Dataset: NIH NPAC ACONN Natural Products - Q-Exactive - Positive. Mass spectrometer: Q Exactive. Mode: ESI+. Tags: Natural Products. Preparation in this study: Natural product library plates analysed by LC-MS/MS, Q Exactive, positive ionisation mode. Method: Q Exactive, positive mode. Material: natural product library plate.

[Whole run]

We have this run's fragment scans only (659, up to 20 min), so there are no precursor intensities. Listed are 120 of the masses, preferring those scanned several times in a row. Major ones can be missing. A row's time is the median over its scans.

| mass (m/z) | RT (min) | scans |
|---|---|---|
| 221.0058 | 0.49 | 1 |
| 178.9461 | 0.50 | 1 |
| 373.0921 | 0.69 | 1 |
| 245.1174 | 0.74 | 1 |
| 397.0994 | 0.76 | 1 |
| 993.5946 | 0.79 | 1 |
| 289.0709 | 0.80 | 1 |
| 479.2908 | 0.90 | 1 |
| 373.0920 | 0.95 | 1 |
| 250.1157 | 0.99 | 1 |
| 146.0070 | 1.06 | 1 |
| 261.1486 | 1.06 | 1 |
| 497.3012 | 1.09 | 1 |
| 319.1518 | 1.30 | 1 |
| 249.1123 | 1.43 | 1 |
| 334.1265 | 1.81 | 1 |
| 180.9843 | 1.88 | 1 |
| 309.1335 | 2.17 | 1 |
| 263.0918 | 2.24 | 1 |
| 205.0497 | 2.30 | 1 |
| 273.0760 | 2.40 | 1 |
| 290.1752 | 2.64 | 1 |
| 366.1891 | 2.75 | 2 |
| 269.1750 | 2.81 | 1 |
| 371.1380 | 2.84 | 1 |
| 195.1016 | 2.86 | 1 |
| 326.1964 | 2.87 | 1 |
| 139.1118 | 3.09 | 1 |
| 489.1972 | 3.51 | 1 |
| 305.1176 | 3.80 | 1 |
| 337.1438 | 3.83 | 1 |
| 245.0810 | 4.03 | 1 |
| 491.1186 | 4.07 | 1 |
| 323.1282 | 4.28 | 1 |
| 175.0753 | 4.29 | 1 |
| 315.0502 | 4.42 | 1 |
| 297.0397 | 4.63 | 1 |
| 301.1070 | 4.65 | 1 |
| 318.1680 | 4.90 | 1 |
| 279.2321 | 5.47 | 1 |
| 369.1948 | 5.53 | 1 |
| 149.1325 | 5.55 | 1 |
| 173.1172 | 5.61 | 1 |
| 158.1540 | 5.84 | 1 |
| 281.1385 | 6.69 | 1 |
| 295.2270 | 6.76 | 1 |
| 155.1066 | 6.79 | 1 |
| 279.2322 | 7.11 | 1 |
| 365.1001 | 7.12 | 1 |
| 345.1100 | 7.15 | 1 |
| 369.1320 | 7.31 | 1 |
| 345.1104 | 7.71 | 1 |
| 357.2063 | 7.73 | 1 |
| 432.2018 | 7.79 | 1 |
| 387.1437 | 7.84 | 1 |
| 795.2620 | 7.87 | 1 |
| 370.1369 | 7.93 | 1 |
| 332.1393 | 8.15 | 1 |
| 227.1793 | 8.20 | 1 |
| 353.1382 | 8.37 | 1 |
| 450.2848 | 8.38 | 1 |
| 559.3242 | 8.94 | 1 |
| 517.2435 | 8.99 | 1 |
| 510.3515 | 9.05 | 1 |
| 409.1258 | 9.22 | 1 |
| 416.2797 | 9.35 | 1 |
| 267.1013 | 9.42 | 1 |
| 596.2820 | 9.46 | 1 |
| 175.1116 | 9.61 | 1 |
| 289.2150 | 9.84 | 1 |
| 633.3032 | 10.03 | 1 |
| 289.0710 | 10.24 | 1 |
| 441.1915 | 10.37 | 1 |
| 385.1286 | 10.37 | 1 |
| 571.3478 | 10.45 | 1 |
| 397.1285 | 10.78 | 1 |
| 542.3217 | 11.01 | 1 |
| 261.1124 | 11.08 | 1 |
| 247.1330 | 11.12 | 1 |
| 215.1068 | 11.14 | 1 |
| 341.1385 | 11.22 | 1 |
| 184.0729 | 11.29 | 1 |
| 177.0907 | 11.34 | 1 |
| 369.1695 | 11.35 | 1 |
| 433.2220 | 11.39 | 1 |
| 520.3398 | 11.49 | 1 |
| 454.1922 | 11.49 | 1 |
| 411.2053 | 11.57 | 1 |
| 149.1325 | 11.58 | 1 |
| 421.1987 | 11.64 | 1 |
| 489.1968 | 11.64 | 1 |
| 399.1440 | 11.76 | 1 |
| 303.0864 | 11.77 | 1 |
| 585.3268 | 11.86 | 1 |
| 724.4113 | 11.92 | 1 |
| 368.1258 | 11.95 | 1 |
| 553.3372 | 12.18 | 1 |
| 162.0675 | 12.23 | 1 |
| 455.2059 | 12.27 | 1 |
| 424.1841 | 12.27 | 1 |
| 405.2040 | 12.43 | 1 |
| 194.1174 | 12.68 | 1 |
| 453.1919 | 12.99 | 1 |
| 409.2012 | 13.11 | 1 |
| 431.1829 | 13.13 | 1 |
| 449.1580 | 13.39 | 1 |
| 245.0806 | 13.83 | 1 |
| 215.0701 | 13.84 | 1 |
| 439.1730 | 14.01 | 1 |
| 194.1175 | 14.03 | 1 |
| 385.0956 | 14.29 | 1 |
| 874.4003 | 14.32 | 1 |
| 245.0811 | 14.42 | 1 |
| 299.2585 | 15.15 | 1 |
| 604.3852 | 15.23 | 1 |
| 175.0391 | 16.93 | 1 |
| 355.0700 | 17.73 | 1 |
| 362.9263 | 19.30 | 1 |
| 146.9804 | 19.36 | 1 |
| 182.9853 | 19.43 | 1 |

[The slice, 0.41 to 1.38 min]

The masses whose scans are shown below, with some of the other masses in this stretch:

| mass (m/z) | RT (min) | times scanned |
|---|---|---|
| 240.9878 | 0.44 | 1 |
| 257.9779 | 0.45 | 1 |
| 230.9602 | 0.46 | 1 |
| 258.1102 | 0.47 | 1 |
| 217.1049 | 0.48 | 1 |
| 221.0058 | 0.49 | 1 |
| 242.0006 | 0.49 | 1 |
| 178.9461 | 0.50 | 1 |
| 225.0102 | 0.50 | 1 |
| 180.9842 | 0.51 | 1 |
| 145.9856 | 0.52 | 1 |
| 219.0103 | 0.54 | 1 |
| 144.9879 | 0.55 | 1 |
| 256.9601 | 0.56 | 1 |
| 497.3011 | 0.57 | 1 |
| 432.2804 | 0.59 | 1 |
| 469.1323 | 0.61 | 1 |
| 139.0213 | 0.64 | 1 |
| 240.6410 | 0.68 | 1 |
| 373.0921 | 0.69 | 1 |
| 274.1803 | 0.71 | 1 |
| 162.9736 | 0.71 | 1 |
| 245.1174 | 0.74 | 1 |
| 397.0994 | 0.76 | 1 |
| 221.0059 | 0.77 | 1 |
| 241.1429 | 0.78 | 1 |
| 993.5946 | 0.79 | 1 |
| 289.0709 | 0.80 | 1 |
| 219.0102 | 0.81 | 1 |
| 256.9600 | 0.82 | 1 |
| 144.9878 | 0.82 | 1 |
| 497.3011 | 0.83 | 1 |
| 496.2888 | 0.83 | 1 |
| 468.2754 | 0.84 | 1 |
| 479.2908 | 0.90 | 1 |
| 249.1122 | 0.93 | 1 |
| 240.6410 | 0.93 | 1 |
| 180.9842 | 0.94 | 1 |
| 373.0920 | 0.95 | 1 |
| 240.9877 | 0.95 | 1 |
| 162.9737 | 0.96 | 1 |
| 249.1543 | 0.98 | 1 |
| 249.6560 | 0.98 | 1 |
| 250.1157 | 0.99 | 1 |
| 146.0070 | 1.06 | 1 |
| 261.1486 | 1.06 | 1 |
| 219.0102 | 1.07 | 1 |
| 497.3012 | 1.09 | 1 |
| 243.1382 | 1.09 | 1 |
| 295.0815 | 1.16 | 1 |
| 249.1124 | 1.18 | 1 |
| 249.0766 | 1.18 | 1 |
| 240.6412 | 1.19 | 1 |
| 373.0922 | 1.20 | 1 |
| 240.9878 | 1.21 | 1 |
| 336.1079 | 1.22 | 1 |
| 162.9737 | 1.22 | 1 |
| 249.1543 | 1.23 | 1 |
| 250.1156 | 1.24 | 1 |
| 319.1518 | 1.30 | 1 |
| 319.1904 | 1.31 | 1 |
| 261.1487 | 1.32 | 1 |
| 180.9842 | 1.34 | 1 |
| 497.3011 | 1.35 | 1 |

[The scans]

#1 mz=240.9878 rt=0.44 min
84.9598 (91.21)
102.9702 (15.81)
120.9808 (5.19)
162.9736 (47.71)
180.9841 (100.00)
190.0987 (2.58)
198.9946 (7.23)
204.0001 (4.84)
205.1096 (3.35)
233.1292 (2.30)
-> Likely inorganic or metal-containing ion. A better scan would help confirm this.

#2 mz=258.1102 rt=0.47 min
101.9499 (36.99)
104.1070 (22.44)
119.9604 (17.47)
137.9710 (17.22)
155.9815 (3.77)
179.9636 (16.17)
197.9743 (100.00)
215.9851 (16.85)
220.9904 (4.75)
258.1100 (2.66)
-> Ion formula probably C8H21NO6P+. Much of the strong signal is not assigned to this ion.

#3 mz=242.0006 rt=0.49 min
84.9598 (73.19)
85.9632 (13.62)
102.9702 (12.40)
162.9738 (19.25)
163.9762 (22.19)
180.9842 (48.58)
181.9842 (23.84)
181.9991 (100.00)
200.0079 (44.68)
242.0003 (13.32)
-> Likely inorganic or metal-containing ion.

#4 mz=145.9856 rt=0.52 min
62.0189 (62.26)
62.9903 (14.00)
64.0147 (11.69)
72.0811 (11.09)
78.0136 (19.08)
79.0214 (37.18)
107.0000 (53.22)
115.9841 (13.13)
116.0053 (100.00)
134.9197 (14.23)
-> Unassigned.

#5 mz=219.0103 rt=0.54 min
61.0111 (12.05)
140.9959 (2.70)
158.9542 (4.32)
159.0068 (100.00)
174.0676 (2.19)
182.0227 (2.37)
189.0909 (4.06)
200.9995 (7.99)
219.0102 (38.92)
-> Ranked ion formulas (unconfirmed): C6H8ClN4OS+, score 0.73; C5H8N4O2PS+, score 0.11. If right, neutral C6H7ClN4OS, [M+H]+. Assuming C6H8ClN4OS+: assigned product ions: 200.9995 C6H6ClN4S+, 159.0068 C4H4ClN4O+, 61.0111 C2H5S+.

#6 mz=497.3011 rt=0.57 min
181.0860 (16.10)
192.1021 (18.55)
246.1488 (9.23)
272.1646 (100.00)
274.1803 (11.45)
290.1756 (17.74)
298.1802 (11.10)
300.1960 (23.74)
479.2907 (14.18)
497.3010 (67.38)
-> Level 2: C29H40N2O5 | [M+H]+ | c12cc(OC)c(OC)cc1CC[N+]1([O-])CC(CC)C(CC3NCCc4cc(OC)c(OC)cc43)CC21.
Annotated peaks:
- 181.0860 C10H13O3+
- 192.1021 C11H14NO2+ from *C1NCCc2cc(OC)c(OC)cc21
- 246.1488 C15H20NO2+
- 272.1646 C17H22NO2+
- 274.1803 C17H24NO2+
- 290.1756 C17H24NO3+ from *C1CC2c3cc(OC)c(OC)cc3CC[N+]2([O-])CC1CC
- 298.1802 C19H24NO2+ loss of C10H17NO3
- 300.1960 C19H26NO2+ loss of C10H15NO3
- 497.3010 C29H41N2O5+ precursor

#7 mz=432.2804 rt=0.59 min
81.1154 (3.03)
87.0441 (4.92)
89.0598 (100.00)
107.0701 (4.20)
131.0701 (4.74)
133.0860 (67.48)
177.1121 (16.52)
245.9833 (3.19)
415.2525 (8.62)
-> [M+NH4]+ of C18H38O10, probably Nonaethylene glycol, OCCOCCOCCOCCOCCOCCOCCOCCOCCO.
Annotated peaks:
- 87.0441 C4H7O2+
- 89.0598 C4H9O2+ from *CCOCCO
- 107.0701 C4H11O3+ from *OCCOCCO
- 131.0701 C6H11O3+
- 133.0860 C6H13O3+ from *CCOCCOCCO
- 177.1121 C8H17O4+ from *CCOCCOCCOCCO
- 415.2525 C18H39O10+ loss of NH3
Chance of each structure for C18H38O10 [M+NH4]+:
- Nonaethylene glycol, OCCOCCOCCOCCOCCOCCOCCOCCOCCO 0.88
- other 0.12

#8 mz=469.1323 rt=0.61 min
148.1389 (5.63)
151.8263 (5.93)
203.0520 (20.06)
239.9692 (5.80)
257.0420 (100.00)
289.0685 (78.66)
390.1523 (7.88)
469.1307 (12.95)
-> Ion formula probably C19H26NaO12+.
Annotated peaks:
- 203.0520 C6H12NaO6+
- 257.0420 C12H10NaO5+
- 289.0685 C13H14NaO6+ loss of C6H12O6
- 469.1307 C19H26NaO12+ precursor

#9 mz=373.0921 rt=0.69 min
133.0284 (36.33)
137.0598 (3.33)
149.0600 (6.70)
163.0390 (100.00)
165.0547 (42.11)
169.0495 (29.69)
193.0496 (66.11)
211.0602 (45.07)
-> Composition C19H17O8+; not identified further.
Annotated peaks:
- 133.0284 C8H5O2+
- 149.0600 C9H9O2+
- 163.0390 C9H7O3+
- 165.0547 C9H9O3+
- 169.0495 C8H9O4+
- 193.0496 C10H9O4+ loss of C9H8O4
- 211.0602 C10H11O5+ loss of C9H6O3

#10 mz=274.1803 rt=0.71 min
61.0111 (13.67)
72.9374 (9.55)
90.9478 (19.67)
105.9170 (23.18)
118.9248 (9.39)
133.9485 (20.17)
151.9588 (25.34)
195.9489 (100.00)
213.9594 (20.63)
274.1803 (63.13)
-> Ion formula probably C17H24NO2+. This ion alone may not settle the call. Much of the strong signal is not assigned to this ion.

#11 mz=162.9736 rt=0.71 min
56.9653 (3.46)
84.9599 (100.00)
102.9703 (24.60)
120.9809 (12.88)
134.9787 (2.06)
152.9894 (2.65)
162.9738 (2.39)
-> Likely inorganic or metal-containing ion.

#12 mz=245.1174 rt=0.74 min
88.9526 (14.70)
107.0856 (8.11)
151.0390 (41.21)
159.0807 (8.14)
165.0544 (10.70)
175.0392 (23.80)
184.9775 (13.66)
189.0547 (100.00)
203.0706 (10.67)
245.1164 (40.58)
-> Composition C15H17O3+; not identified further.
Annotated peaks:
- 107.0856 C8H11+ loss of C7H6O3
- 151.0390 C8H7O3+ loss of C7H10
- 159.0807 C11H11O+ loss of C4H6O2
- 165.0544 C9H9O3+ loss of C6H8
- 175.0392 C10H7O3+ loss of C5H10
- 189.0547 C11H9O3+ loss of C4H8
- 203.0706 C12H11O3+ loss of C3H6
- 245.1164 C15H17O3+ precursor

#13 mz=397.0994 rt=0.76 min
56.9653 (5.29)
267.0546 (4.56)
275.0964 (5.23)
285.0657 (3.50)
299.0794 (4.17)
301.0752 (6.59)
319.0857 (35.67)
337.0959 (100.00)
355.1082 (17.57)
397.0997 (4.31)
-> Ranked ion formulas (unconfirmed): C15H27O6P2S+, score 0.14.

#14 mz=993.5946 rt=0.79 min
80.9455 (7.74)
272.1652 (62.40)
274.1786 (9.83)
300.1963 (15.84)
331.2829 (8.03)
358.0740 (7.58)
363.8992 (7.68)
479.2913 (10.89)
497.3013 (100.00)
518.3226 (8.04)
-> Tentatively CCC1C[N+]2([O-])CCc3cc(OC)c(OC)cc3C2CC1CC1NCCc2cc(OC)c(OC)cc21 (C29H40N2O5, [2M+H]+). This ion alone may not settle the call.
Annotated peaks:
- 272.1652 C17H22NO2+
- 300.1963 C19H26NO2+
- 479.2913 C29H39N2O4+
- 497.3013 C29H41N2O5+
- 518.3226 C28H44N3O6+

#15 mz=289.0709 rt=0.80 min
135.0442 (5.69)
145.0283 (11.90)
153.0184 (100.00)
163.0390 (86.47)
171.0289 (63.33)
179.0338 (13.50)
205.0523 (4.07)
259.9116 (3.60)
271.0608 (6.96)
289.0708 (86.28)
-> Likely Eriodictyol, O=C1CC(c2ccc(O)c(O)c2)Oc2cc(O)cc(O)c21 or a close isomer (C15H12O6, [M+H]+).
Annotated peaks:
- 135.0442 C8H7O2+ loss of C7H6O4
- 145.0283 C9H5O2+ loss of C6H8O4
- 153.0184 C7H5O4+ loss of C8H8O2
- 163.0390 C9H7O3+ loss of C6H6O3
- 171.0289 C7H7O5+ loss of C8H6O
- 179.0338 C9H7O4+ loss of C6H6O2
- 271.0608 C15H11O5+ loss of H2O
- 289.0708 C15H13O6+ precursor
Chance of each structure for C15H12O6 [M+H]+:
- Eriodictyol, O=C1CC(c2ccc(O)c(O)c2)Oc2cc(O)cc(O)c21 0.23
- 2',3,4,4',6'-pentahydroxychalcone, O=C(C=Cc1ccc(O)c(O)c1)c1c(O)cc(O)cc1O 0.22
- other 0.55

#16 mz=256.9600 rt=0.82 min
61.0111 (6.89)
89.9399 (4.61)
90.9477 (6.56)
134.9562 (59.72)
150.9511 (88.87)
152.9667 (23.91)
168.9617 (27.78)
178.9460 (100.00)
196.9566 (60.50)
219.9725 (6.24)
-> Likely inorganic or metal-containing ion.

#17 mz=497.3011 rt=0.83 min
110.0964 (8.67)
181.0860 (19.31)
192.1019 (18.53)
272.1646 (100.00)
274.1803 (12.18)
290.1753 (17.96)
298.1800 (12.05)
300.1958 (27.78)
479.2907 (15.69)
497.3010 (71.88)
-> Comes out with scan 14, and the two masses fit one molecule, C29H40N2O5, as [2M+H]+ there and [M+H]+ here. C29H40N2O5, [M+H]+, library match (level 2). SMILES CCC1C[N+]2([O-])CCc3cc(OC)c(OC)cc3C2CC1CC1NCCc2cc(OC)c(OC)cc21.
Annotated peaks:
- 110.0964 C7H12N+
- 181.0860 C10H13O3+
- 192.1019 C11H14NO2+ from *C1NCCc2cc(OC)c(OC)cc21
- 272.1646 C17H22NO2+
- 274.1803 C17H24NO2+
- 290.1753 C17H24NO3+ from *C1CC2c3cc(OC)c(OC)cc3CC[N+]2([O-])CC1CC
- 298.1800 C19H24NO2+ loss of C10H17NO3
- 300.1958 C19H26NO2+ loss of C10H15NO3
- 497.3010 C29H41N2O5+ precursor

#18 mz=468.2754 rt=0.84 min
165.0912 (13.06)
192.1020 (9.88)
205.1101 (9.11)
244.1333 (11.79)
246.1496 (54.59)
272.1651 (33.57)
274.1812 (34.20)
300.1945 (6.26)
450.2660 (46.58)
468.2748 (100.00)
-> Ion formula probably C28H38NO5+.
Annotated peaks:
- 165.0912 C10H13O2+
- 192.1020 C11H14NO2+
- 205.1101 C12H15NO2+•
- 244.1333 C15H18NO2+
- 246.1496 C15H20NO2+
- 272.1651 C17H22NO2+ loss of C11H16O3
- 274.1812 C17H24NO2+ loss of C11H14O3
- 468.2748 C28H38NO5+ precursor

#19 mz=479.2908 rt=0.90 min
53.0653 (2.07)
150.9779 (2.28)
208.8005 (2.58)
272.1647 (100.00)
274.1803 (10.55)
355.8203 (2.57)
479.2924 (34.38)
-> Comes out with scan 17, and together they fit one molecule, C29H40N2O5, as [M+H]+ there and [M+H-H2O]+ here. Without that clue: Tentatively O-Methylpsychotrine, CCC1CN2CCc3cc(OC)c(OC)cc3C2CC1CC1=NCCc2cc(OC)c(OC)cc21 (C29H38N2O4, [M+H]+).
Annotated peaks:
- 272.1647 C17H22NO2+
- 274.1803 C17H24NO2+
- 479.2924 C29H39N2O4+ precursor
Chance of each structure for C29H38N2O4 [M+H]+:
- O-Methylpsychotrine, CCC1CN2CCc3cc(OC)c(OC)cc3C2CC1CC1=NCCc2cc(OC)c(OC)cc21 0.55
- CCC1CN2CCc3c(OC)ccc(OC)c3C2CC1CC1=NCCc2cc(OC)c(OC)cc21 0.04
- other 0.41

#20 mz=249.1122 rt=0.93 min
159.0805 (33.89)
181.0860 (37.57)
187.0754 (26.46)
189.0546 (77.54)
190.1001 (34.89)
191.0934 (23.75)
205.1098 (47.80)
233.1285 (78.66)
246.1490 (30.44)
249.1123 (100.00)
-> Ion formula probably C14H17O4+.
Annotated peaks:
- 159.0805 C11H11O+ loss of C3H6O3
- 181.0860 C10H13O3+ loss of C4H4O
- 187.0754 C12H11O2+ loss of C2H6O2
- 189.0546 C11H9O3+ loss of C3H8O
- 249.1123 C14H17O4+ precursor

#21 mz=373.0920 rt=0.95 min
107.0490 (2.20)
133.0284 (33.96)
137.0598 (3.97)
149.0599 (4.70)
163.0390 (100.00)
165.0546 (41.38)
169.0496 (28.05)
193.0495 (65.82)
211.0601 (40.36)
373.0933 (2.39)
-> Composition C19H17O8+; not identified further.
Annotated peaks:
- 133.0284 C8H5O2+
- 149.0599 C9H9O2+
- 163.0390 C9H7O3+
- 165.0546 C9H9O3+
- 169.0496 C8H9O4+
- 193.0495 C10H9O4+ loss of C9H8O4
- 211.0601 C10H11O5+ loss of C9H6O3
- 373.0933 C19H17O8+ precursor

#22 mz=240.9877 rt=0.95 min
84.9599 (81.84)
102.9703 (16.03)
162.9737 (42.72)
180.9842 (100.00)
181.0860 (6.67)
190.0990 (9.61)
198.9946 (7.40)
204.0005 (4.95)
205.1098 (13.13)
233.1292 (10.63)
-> Likely inorganic or metal-containing ion. A better scan would help confirm this.

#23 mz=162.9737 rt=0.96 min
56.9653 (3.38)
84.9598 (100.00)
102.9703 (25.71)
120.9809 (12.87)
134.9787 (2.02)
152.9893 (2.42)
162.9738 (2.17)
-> Likely inorganic or metal-containing ion.

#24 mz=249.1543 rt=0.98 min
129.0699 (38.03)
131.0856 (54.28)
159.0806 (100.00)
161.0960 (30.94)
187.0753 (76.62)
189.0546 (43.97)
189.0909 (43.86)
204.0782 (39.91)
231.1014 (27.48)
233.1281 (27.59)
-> No annotation.

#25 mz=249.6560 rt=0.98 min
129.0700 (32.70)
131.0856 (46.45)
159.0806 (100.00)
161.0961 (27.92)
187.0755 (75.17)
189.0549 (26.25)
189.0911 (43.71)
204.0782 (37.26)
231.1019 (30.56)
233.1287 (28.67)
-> Unassigned.

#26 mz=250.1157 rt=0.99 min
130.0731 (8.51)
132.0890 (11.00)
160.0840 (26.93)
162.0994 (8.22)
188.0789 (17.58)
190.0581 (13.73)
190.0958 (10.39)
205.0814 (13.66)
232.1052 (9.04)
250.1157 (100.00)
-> Ion formula probably C14H17O4+. What was isolated is the M+1 isotope of that ion.

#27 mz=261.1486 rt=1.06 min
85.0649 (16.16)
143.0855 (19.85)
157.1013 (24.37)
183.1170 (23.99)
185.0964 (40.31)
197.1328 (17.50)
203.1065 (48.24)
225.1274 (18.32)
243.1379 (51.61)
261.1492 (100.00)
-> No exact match. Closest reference: parthenolide, C=C1C(=O)OC2C1CCC(C)=CCCC1(C)OC21 ([M+H]+ 249.1485), shifted by +12.0000 (+C). Ion C16H21O3+, neutral C16H20O3. The link is tentative.
Annotated peaks:
- 143.0855 C11H11+ loss of C5H10O3
- 157.1013 C12H13+ loss of C4H8O3
- 183.1170 C14H15+ loss of C2H6O3
- 185.0964 C13H13O+ loss of C3H8O2
- 197.1328 C15H17+ loss of CH2O2 + H2O
- 203.1065 C13H15O2+ loss of C3H6O
- 225.1274 C16H17O+ loss of 2 H2O
- 243.1379 C16H19O2+ loss of H2O
- 261.1492 C16H21O3+ precursor

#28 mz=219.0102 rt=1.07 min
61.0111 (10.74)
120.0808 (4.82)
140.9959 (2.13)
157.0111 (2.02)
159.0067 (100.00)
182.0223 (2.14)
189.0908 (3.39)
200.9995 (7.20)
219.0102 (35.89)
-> Ranked ion formulas (unconfirmed): C6H8ClN4OS+, score 0.66. If right, neutral C6H7ClN4OS, [M+H]+. Assuming C6H8ClN4OS+: assigned ions: 200.9995 C6H6ClN4S+, 159.0067 C4H4ClN4O+, 61.0111 C2H5S+.

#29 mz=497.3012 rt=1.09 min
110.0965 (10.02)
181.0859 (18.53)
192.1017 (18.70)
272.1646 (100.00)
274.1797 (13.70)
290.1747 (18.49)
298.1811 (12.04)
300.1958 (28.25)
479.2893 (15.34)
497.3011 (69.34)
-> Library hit: CCC1C[N+]2([O-])CCc3cc(OC)c(OC)cc3C2CC1CC1NCCc2cc(OC)c(OC)cc21; C29H40N2O5; [M+H]+. Stereochemistry is not determined.
Annotated peaks:
- 110.0965 C7H12N+
- 181.0859 C10H13O3+
- 192.1017 C11H14NO2+ from *C1NCCc2cc(OC)c(OC)cc21
- 272.1646 C17H22NO2+
- 274.1797 C17H24NO2+
- 290.1747 C17H24NO3+ from *C1CC2c3cc(OC)c(OC)cc3CC[N+]2([O-])CC1CC
- 298.1811 C19H24NO2+ loss of C10H17NO3
- 300.1958 C19H26NO2+ loss of C10H15NO3
- 497.3011 C29H41N2O5+ precursor

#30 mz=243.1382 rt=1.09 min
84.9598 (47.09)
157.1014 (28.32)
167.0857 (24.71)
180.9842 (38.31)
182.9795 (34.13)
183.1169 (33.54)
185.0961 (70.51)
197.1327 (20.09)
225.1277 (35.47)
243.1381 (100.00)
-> Elutes with scan 27, and together they fit one molecule, C16H20O3, as [M+H]+ there and [M+H-H2O]+ here. That would make the ion C16H19O2+.
Annotated peaks:
- 157.1014 C12H13+ loss of C4H6O2
- 167.0857 C13H11+ loss of C3H8O2
- 183.1169 C14H15+ loss of C2H4O2
- 185.0961 C13H13O+ loss of C3H6O
- 197.1327 C15H17+ loss of CH2O2
- 225.1277 C16H17O+ loss of H2O
- 243.1381 C16H19O2+ precursor

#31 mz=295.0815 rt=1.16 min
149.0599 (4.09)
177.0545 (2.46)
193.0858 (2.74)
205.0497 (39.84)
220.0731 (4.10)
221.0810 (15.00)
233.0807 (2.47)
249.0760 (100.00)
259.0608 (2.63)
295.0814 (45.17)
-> C14H15O7+; most likely C14H14O7 as [M+H]+. No structure assigned.
Annotated peaks:
- 149.0599 C9H9O2+ loss of C5H6O5
- 205.0497 C11H9O4+ loss of C3H6O3
- 221.0810 C12H13O4+ loss of C2H2O3
- 249.0760 C13H13O5+ loss of CH2O2
- 295.0814 C14H15O7+ precursor
Chance of each structure for C14H14O7 [M+H]+:
- COc1cc(OC)c2c(=O)oc(CC(O)C(=O)O)cc2c1 0.08
- COc1cc2cc(CC(O)C(=O)O)oc(=O)c2cc1OC (in silico) 0.03
- other 0.89

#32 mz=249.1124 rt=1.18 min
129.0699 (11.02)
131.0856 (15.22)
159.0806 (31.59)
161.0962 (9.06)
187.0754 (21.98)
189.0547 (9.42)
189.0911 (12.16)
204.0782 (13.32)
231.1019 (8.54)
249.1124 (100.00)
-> Composition C14H17O4+; not identified further.
Annotated peaks:
- 129.0699 C10H9+ loss of C4H8O4
- 131.0856 C10H11+ loss of C4H6O4
- 159.0806 C11H11O+ loss of C3H6O3
- 161.0962 C11H13O+ loss of C3H4O3
- 187.0754 C12H11O2+ loss of C2H6O2
- 189.0547 C11H9O3+ loss of C3H8O
- 189.0911 C12H13O2+ loss of C2H4O2
- 204.0782 C12H12O3+•
- 231.1019 C14H15O3+ loss of H2O
- 249.1124 C14H17O4+ precursor

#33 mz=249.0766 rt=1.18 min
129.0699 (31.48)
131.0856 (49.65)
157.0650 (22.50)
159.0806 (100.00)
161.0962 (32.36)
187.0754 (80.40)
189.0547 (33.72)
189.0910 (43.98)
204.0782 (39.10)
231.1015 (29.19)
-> Composition C13H13O5+; not identified further.
Annotated peaks:
- 129.0699 C10H9+ loss of C3H4O5
- 131.0856 C10H11+ loss of C3H2O5
- 157.0650 C11H9O+ loss of C2H4O4
- 159.0806 C11H11O+ loss of C2H2O4
- 161.0962 C11H13O+ loss of C2O4
- 187.0754 C12H11O2+ loss of CH2O3
- 189.0547 C11H9O3+ loss of C2H4O2
- 204.0782 C12H12O3+•

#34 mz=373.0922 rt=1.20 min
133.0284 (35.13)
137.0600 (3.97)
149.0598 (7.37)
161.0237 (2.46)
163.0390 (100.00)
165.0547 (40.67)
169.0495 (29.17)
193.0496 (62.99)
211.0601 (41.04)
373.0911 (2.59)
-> Composition C19H17O8+; not identified further.
Annotated peaks:
- 133.0284 C8H5O2+
- 149.0598 C9H9O2+
- 163.0390 C9H7O3+
- 165.0547 C9H9O3+
- 169.0495 C8H9O4+
- 193.0496 C10H9O4+ loss of C9H8O4
- 211.0601 C10H11O5+ loss of C9H6O3
- 373.0911 C19H17O8+ precursor

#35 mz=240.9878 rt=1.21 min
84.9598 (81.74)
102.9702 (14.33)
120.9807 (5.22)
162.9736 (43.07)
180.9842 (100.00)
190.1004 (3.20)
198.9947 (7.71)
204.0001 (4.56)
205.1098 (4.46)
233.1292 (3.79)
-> Likely inorganic or metal-containing ion.

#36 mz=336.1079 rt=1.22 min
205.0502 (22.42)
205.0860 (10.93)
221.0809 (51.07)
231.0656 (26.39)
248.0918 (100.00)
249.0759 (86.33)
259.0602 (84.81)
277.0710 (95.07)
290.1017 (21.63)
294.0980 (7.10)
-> C16H18NO7+; most likely C16H17NO7 as [M+H]+. No structure assigned. Likely class: Carboxylic acids and derivatives.
Annotated peaks:
- 205.0502 C11H9O4+ loss of C5H9NO3
- 205.0860 C12H13O3+ loss of C4H5NO4
- 221.0809 C12H13O4+ loss of C4H5NO3
- 231.0656 C13H11O4+ loss of C3H7NO3
- 248.0918 C13H14NO4+ loss of C3H4O3
- 249.0759 C13H13O5+ loss of C3H5NO2
- 259.0602 C14H11O5+ loss of C2H7NO2
- 277.0710 C14H13O6+ loss of C2H5NO
- 290.1017 C15H16NO5+ loss of CH2O2
- 294.0980 C14H16NO6+ loss of C2H2O
Chance of each structure for C16H17NO7 [M+H]+:
- COc1cc2oc(=O)cc(CC(NC(C)=O)C(=O)O)c2cc1OC (in silico) 0.05
- COc1cc(OC)c2c(=O)oc(CC(NC(C)=O)C(=O)O)cc2c1 (in silico) 0.05
- other 0.90

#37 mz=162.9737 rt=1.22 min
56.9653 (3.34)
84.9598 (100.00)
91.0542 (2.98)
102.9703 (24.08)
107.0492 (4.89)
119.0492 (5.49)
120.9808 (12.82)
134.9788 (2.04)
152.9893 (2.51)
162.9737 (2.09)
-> Likely inorganic or metal-containing ion.

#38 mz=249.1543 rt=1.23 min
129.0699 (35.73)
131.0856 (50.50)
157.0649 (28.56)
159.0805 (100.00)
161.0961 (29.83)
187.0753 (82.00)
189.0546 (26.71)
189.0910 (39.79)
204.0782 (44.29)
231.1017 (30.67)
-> No annotation.

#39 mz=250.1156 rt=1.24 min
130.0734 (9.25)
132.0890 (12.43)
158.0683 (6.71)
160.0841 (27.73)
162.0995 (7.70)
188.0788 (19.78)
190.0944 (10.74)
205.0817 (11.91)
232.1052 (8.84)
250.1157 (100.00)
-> Composition C14H17O4+; not identified further. What was isolated is the M+1 isotope of that ion.

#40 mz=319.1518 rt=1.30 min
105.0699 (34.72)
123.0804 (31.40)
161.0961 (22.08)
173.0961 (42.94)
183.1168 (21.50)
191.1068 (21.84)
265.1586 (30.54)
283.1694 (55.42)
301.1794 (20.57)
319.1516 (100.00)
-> Low-mass fragments fit 123.0804 C8H11O+, 105.0699 C8H9+.

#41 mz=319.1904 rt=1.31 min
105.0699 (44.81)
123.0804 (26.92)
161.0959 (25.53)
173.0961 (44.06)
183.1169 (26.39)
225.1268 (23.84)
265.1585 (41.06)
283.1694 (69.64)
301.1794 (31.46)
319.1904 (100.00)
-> C19H26O4, [M+H]+: CC12CC(O)C(O)CC1CCC1=C2CC(=O)C2(C)CC(=O)CC12 or an isomer (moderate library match).
Annotated peaks:
- 105.0699 C8H9+
- 123.0804 C8H11O+ loss of C11H16O3
- 161.0959 C11H13O+ loss of C8H14O3
- 173.0961 C12H13O+ loss of C7H14O3
- 183.1169 C14H15+ loss of C5H12O4
- 225.1268 C16H17O+
- 265.1585 C19H21O+ loss of 3 H2O
- 283.1694 C19H23O2+ loss of 2 H2O
- 301.1794 C19H25O3+ loss of H2O
- 319.1904 C19H27O4+ precursor

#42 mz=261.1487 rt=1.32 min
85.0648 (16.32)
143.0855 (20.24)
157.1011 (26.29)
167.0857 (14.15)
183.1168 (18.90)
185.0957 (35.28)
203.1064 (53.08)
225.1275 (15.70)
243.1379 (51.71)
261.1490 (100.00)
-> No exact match. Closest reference: Dihydroartemisinin, CC1CCC2C(C)C(O)OC3OC4(C)CCC1C32OO4 ([M+H-2H2O]+ 249.1485), shifted by +12.0000 (+C). That gives C16H21O3+. Treat the relationship as a lead only.
Annotated peaks:
- 143.0855 C11H11+ loss of C5H10O3
- 157.1011 C12H13+ loss of C4H8O3
- 183.1168 C14H15+ loss of C2H6O3
- 185.0957 C13H13O+ loss of C3H8O2
- 203.1064 C13H15O2+ loss of C3H6O
- 225.1275 C16H17O+ loss of 2 H2O
- 243.1379 C16H19O2+ loss of H2O
- 261.1490 C16H21O3+ precursor

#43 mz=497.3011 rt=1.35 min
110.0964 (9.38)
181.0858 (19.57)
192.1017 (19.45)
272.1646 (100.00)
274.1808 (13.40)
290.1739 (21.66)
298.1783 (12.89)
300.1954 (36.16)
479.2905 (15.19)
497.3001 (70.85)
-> C29H40N2O5, [M+H]+: COc1cc2c(cc1OC)C(CC1CC3c4cc(OC)c(OC)cc4CC[N+]3([O-])CC1CC)NCC2 or an isomer (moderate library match).
Annotated peaks:
- 110.0964 C7H12N+
- 181.0858 C10H13O3+
- 192.1017 C11H14NO2+
- 272.1646 C17H22NO2+
- 274.1808 C17H24NO2+
- 298.1783 C16H26O5+•
- 300.1954 C19H26NO2+ loss of C10H15NO3
- 497.3001 C29H41N2O5+ precursor

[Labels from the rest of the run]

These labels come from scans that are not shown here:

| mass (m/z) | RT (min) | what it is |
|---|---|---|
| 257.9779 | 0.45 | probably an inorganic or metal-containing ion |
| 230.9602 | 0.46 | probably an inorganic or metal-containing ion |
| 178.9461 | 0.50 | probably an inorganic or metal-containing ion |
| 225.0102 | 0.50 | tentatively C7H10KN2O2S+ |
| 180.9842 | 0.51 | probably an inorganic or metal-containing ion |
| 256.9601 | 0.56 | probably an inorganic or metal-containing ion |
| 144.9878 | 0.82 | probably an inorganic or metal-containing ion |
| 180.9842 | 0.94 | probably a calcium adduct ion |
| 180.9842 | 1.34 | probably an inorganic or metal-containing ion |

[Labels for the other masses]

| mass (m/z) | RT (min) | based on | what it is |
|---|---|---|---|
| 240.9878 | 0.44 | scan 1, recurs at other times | probably an inorganic or metal-containing ion (perhaps background, or a peak's tail) |
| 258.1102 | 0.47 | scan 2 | tentatively C8H21NO6P+ (the spectrum may be mixed) |
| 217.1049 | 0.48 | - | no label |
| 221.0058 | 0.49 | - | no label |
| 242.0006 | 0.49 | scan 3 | probably an inorganic or metal-containing ion |
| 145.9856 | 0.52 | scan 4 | no label |
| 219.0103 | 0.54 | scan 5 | no label |
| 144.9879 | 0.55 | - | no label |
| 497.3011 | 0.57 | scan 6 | putatively CCC1C[N+]2([O-])CCc3cc(OC)c(OC)cc3C2CC1CC1NCCc2cc(OC)c(OC)cc21, C29H40N2O5 [M+H]+ |
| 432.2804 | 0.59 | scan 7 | likely Nonaethylene glycol, C18H38O10 [M+NH4]+, usually a lab contaminant |
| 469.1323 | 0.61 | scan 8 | tentatively C19H26NaO12+ |
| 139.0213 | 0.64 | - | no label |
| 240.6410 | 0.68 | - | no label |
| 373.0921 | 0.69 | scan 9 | C19H17O8+ |
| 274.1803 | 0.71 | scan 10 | tentatively C17H24NO2+ (the spectrum may be mixed) |
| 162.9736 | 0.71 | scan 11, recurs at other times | probably an inorganic or metal-containing ion (perhaps background, or a peak's tail) |
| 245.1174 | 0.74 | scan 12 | C15H17O3+ |
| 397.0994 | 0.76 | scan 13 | no label |
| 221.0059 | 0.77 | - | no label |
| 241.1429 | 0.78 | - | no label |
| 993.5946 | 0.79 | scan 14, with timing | probably [2M+H]+ of the molecule that gives 497.3011 (C29H40N2O5) |
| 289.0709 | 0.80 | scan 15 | likely Eriodictyol or an isomer, C15H12O6 [M+H]+ |
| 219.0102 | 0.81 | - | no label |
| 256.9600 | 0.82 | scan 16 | probably an inorganic or metal-containing ion |
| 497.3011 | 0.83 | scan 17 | putatively CCC1C[N+]2([O-])CCc3cc(OC)c(OC)cc3C2CC1CC1NCCc2cc(OC)c(OC)cc21, C29H40N2O5 [M+H]+ |
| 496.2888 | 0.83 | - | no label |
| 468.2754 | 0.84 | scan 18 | tentatively C28H38NO5+ |
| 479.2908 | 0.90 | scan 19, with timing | tentatively O-Methylpsychotrine, C29H38N2O4 [M+H]+, though it may just be [M+H-H2O]+ of the molecule that gives 497.3011 (C29H40N2O5) |
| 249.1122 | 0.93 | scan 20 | tentatively C14H17O4+ |
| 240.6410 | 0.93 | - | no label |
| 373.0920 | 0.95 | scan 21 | C19H17O8+ |
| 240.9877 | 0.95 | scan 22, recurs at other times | probably an inorganic or metal-containing ion (perhaps background, or a peak's tail) |
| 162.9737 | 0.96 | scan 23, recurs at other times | probably an inorganic or metal-containing ion (perhaps background, or a peak's tail) |
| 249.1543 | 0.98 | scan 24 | no label |
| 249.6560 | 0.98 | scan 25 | no label |
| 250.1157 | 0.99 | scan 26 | perhaps an isotope peak of C14H17O4+ |
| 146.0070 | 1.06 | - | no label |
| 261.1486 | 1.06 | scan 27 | probably C16H20O3 [M+H]+ |
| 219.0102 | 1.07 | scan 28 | no label |
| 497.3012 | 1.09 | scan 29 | putatively CCC1C[N+]2([O-])CCc3cc(OC)c(OC)cc3C2CC1CC1NCCc2cc(OC)c(OC)cc21, C29H40N2O5 [M+H]+ |
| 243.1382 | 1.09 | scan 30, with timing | probably [M+H-H2O]+ of the molecule that gives 261.1486 (C16H20O3) |
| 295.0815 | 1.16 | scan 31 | probably C14H14O7 [M+H]+ |
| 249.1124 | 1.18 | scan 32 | C14H17O4+ |
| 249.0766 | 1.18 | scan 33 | C13H13O5+ |
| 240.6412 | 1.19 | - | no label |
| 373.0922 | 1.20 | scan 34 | C19H17O8+ |
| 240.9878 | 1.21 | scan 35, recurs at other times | probably an inorganic or metal-containing ion (perhaps background, or a peak's tail) |
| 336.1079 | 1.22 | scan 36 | probably C16H17NO7 [M+H]+ |
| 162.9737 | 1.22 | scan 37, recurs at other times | probably an inorganic or metal-containing ion (perhaps background, or a peak's tail) |
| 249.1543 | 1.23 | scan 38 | no label |
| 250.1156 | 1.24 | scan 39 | perhaps an isotope peak of C14H17O4+ |
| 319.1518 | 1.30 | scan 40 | no label |
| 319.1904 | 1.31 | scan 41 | tentatively CC12CC(O)C(O)CC1CCC1=C2CC(=O)C2(C)CC(=O)CC12 or an isomer, C19H26O4 [M+H]+ |
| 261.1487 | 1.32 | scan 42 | C16H21O3+ |
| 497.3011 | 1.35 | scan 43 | tentatively CCC1C[N+]2([O-])CCc3cc(OC)c(OC)cc3C2CC1CC1NCCc2cc(OC)c(OC)cc21 or an isomer, C29H40N2O5 [M+H]+ |

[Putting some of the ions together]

- At 0.83 min, 2 masses probably come from one molecule, putatively CCC1C[N+]2([O-])CCc3cc(OC)c(OC)cc3C2CC1CC1NCCc2cc(OC)c(OC)cc21 (C29H40N2O5): 497.3011 [M+H]+ and 993.5946 [2M+H]+.
- At 1.06 min, 2 masses probably come from one molecule, C16H20O3: 261.1486 [M+H]+ and 243.1382 [M+H-H2O]+.